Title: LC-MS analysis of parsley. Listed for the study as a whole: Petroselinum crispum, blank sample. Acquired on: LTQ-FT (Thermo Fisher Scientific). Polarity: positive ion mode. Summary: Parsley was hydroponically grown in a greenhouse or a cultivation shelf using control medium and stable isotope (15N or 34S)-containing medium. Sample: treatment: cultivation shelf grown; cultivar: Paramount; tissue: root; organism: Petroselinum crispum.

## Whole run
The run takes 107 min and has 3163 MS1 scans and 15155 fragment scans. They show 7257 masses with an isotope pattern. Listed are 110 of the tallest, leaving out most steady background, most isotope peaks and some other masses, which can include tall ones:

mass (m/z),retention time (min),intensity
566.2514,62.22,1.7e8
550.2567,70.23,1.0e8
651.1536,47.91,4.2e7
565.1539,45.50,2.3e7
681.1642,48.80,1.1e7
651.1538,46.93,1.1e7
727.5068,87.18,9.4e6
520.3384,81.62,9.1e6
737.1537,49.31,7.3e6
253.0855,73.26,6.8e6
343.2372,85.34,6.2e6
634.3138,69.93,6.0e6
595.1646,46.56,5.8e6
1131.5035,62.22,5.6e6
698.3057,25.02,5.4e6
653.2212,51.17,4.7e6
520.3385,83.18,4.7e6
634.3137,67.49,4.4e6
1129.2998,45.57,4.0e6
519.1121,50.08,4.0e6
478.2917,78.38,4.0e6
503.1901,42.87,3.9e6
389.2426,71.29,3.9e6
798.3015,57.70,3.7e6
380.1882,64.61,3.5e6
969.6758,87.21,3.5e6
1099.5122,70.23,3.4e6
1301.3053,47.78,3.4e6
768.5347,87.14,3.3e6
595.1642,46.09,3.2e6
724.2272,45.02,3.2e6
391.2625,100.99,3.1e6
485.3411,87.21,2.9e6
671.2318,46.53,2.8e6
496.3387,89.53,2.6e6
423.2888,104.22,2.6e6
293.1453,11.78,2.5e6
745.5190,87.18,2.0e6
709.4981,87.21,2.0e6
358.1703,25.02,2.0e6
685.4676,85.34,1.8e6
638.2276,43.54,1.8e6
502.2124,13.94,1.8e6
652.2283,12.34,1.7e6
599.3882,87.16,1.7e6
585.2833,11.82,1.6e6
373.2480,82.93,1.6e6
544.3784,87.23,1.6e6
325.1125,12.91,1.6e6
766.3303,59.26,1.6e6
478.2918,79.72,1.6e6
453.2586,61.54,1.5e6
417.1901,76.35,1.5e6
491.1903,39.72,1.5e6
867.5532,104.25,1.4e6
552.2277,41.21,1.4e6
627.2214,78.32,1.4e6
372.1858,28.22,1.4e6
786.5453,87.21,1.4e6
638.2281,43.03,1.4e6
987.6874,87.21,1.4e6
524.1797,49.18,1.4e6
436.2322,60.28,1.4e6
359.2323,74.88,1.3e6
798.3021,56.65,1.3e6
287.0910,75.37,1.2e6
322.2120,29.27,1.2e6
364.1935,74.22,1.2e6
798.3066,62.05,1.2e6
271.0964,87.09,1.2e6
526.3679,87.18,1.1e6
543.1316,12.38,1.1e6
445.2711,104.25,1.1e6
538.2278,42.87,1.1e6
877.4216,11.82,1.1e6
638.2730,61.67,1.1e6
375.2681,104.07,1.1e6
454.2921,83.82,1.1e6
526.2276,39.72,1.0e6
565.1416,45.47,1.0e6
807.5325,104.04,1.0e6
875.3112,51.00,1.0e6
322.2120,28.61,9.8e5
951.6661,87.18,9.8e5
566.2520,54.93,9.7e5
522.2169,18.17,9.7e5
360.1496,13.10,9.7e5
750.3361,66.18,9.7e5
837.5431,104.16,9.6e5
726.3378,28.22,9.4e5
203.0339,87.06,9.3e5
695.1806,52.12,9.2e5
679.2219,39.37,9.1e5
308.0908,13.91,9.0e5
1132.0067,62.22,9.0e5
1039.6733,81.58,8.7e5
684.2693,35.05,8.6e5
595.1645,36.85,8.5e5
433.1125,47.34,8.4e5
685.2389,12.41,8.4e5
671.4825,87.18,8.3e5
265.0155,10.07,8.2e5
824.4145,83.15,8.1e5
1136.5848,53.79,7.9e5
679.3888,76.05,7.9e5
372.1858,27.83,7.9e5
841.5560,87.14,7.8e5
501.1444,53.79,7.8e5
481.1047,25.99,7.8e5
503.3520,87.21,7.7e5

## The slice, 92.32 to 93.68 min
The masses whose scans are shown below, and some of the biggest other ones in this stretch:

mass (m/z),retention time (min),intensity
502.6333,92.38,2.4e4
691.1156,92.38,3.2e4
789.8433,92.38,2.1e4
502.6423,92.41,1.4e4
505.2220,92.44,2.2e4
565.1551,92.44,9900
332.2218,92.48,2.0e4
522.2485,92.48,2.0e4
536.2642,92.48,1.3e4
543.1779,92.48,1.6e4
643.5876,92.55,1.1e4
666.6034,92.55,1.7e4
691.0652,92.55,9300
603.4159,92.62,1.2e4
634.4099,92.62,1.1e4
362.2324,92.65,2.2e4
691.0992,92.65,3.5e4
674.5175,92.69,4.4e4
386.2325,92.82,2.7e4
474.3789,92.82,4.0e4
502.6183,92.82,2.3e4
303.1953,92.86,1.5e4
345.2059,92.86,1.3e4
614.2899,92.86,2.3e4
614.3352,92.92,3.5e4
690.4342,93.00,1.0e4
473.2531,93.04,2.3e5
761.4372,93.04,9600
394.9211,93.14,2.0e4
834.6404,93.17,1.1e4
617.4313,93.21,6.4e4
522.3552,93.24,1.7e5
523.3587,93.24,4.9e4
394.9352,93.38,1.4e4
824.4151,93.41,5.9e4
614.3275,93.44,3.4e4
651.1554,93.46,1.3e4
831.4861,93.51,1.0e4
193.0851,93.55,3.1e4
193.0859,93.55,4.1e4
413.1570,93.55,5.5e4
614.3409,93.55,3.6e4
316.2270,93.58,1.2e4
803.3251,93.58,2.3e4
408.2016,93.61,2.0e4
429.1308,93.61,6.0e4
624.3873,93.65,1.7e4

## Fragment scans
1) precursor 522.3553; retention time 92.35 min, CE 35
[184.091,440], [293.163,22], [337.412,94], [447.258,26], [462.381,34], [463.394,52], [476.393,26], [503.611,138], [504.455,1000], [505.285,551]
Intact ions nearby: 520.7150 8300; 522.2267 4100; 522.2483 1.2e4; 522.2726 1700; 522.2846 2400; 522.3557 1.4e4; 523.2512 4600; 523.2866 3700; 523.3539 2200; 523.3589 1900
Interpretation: Best ion formula, uncertain: C26H53NO7P+. Much of the strong signal is not assigned to this ion. The spectrum may be mixed.

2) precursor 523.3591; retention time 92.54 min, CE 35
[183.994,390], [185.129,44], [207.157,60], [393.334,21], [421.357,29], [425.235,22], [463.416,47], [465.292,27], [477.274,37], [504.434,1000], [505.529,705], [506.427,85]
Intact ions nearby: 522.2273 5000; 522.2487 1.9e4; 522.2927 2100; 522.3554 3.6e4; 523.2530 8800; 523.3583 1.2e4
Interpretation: Best ion formula, uncertain: C26H53NO7P+. What was isolated is the M+1 isotope of that ion.

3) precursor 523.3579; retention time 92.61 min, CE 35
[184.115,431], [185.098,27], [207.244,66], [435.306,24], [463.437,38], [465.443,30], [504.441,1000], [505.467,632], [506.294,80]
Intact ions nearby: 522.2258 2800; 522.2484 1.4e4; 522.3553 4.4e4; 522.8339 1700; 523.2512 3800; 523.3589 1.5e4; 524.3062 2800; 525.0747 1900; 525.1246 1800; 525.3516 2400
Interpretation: Best ion formula, uncertain: C26H53NO7P+. What was isolated is the M+1 isotope of that ion.

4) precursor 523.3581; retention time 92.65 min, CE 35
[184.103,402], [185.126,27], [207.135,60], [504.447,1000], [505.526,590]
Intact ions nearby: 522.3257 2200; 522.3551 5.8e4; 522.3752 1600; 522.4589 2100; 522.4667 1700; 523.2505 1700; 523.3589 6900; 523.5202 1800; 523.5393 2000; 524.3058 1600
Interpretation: Best ion formula, uncertain: C26H53NO7P+. What was isolated is the M+1 isotope of that ion.

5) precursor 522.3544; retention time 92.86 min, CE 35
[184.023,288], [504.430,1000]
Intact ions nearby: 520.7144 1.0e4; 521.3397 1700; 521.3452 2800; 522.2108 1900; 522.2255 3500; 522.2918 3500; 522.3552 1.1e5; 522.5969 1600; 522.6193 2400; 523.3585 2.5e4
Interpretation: Best ion formula, uncertain: C26H53NO7P+. This scan alone may not settle the call. Much of the strong signal is not assigned to this ion.

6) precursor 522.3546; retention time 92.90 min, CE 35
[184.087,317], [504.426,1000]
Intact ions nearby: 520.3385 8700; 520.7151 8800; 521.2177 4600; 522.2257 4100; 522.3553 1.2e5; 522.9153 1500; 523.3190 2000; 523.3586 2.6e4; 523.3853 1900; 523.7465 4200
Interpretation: Best ion formula, uncertain: C26H53NO7P+. This scan alone may not settle the call. Much of the strong signal is not assigned to this ion.

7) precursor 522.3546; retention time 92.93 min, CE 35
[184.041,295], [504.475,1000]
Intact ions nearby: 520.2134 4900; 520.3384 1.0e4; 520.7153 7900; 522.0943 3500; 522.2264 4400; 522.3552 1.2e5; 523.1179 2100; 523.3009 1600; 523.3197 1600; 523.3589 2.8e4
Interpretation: Best ion formula, uncertain: C26H53NO7P+. This scan alone may not settle the call. Much of the strong signal is not assigned to this ion.

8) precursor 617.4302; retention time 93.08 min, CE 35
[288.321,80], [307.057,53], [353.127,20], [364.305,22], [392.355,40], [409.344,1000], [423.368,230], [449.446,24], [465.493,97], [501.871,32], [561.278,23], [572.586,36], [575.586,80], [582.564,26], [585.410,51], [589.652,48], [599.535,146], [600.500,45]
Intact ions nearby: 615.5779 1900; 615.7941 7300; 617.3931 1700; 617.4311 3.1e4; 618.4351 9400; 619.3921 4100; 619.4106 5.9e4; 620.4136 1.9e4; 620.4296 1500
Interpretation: Candidate ion formulas, none certain: C27H61N4O11+, score 0.23.

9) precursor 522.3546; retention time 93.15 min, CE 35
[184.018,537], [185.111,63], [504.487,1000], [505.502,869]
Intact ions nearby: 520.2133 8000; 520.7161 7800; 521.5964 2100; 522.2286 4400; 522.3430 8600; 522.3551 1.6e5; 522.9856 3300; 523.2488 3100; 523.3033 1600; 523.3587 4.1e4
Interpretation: Best ion formula, uncertain: C26H53NO7P+. This scan alone may not settle the call. Much of the strong signal is not assigned to this ion.

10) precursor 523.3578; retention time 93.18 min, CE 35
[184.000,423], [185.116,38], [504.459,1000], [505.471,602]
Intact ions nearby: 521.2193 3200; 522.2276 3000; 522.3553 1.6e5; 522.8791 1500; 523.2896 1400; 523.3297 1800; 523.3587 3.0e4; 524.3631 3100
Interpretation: Best ion formula, uncertain: C26H53NO7P+. What was isolated is the M+1 isotope of that ion.

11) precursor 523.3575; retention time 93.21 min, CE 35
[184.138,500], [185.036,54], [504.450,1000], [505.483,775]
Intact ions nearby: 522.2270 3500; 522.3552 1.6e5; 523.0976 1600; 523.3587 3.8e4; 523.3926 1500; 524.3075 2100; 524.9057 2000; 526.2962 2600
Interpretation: Best ion formula, uncertain: C26H53NO7P+. What was isolated is the M+1 isotope of that ion.

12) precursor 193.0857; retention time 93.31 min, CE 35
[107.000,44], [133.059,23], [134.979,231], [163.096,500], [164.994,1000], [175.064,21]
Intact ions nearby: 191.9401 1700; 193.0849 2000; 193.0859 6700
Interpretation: Best ion formula, uncertain: C11H13O3+. This scan alone may not settle the call. Much of the strong signal is not assigned to this ion.

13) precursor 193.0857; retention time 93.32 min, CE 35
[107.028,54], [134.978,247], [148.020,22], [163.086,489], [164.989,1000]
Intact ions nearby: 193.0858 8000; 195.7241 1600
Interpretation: Best ion formula, uncertain: C11H13O3+. This scan alone may not settle the call. Much of the strong signal is not assigned to this ion.

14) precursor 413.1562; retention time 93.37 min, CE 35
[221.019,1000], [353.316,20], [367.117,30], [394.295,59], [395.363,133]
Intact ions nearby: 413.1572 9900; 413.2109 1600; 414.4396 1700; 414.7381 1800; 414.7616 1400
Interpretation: No annotation.

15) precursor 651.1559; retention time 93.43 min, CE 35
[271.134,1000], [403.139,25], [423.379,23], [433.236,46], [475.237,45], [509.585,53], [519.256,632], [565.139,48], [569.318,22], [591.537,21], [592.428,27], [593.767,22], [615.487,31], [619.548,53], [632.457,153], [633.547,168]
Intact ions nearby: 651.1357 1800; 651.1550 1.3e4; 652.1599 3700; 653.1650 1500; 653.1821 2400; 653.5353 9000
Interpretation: The ion is C29H31O17+. This scan alone may not settle the call.

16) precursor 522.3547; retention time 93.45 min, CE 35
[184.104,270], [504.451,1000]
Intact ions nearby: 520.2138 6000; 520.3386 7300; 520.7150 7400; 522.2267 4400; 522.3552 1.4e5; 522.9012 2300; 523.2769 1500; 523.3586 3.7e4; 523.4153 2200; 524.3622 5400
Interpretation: Best ion formula, uncertain: C26H53NO7P+. This scan alone may not settle the call. Much of the strong signal is not assigned to this ion.

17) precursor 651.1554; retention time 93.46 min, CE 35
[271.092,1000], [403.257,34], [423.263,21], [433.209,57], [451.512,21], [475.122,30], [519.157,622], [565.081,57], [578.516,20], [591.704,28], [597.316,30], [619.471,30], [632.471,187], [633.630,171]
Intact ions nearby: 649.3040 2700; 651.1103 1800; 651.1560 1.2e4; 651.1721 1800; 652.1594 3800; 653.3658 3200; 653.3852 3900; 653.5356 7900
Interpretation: The ion is C29H31O17+. This scan alone may not settle the call. Much of the strong signal is not assigned to this ion.

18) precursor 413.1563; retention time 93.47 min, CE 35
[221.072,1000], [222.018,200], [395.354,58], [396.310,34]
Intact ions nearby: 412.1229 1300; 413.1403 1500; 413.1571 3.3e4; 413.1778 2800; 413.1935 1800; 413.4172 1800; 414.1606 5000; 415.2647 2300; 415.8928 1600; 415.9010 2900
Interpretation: The ion is C21H26NaO7+. This scan alone may not settle the call. Much of the strong signal is not assigned to this ion.

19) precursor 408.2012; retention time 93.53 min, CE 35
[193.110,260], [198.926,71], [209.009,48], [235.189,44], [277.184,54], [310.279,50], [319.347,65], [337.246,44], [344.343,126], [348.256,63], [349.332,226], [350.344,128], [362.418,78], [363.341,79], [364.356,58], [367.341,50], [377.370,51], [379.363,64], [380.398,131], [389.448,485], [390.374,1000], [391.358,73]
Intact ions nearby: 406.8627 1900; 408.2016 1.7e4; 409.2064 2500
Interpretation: Elutes with scan 18, and together they fit one molecule, C21H26O7, as [M+Na]+ there and [M+NH4]+ here. So this ion is probably C21H30NO7+.

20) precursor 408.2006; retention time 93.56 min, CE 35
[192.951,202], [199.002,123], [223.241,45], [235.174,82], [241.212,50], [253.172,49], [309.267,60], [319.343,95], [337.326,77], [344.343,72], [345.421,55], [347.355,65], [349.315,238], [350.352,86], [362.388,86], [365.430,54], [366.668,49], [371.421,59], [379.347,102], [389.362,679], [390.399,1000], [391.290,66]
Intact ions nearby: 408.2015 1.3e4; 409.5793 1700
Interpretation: Appears at about the same time as scan 18, and the two masses fit one molecule, C21H26O7, as [M+Na]+ there and [M+NH4]+ here. So this ion is probably C21H30NO7+.

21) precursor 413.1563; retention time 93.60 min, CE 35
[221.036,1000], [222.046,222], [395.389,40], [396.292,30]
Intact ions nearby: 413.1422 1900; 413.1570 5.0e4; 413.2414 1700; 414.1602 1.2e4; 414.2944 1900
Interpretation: The ion is C21H26NaO7+. Confidence 0.92.

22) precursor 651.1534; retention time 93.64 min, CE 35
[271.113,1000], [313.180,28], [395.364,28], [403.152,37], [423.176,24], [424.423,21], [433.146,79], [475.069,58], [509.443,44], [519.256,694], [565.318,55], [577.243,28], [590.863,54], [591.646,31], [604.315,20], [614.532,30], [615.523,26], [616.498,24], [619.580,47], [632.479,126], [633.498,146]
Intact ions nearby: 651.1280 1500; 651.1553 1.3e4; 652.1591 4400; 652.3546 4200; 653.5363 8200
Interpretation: Best ion formula, uncertain: C27H32NaO17+. This scan alone may not settle the call. Confidence 0.72.

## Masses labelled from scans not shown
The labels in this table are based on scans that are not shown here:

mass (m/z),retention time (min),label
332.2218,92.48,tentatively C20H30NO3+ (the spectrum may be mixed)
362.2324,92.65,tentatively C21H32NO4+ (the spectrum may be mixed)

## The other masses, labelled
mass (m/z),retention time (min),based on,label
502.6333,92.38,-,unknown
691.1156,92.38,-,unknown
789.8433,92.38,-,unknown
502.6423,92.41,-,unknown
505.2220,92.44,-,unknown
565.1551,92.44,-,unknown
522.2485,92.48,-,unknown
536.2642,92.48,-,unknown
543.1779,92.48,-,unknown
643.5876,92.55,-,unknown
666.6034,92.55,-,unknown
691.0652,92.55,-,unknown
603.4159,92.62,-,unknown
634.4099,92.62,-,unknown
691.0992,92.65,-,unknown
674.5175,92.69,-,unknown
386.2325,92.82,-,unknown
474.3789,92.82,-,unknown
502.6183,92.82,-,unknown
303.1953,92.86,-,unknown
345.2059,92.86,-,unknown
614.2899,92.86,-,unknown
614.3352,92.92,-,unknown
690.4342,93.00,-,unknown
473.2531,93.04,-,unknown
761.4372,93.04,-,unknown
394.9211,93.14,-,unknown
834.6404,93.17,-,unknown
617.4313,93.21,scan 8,unknown
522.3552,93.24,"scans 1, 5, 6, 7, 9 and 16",tentatively C26H53NO7P+ (the spectrum may be mixed)
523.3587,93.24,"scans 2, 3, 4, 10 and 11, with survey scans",probably an isotope peak of 522.3552
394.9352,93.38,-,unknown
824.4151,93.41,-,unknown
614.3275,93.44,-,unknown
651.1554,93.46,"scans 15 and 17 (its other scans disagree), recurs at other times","probably C29H31O17+ (perhaps background, or a peak's tail)"
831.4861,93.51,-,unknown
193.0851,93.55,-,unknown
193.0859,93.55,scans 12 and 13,tentatively C11H13O3+ (the spectrum may be mixed)
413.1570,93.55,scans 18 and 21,"probably C21H26NaO7+ (the spectrum may be mixed), which with 408.2016, 429.1308 and 803.3251 fits [M+Na]+ of C21H26O7"
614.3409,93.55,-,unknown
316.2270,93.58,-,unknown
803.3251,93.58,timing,probably [2M+Na]+ of the molecule that gives 413.1570 (C21H26O7)
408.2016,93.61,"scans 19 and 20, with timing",probably [M+NH4]+ of the molecule that gives 413.1570 (C21H26O7)
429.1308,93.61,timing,probably [M+K]+ of the molecule that gives 413.1570 (C21H26O7)
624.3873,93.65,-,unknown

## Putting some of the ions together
- At 93.55 min, 4 masses probably come from one molecule, C21H26O7: 413.1570 [M+Na]+, 408.2016 [M+NH4]+, 429.1308 [M+K]+ and 803.3251 [2M+Na]+.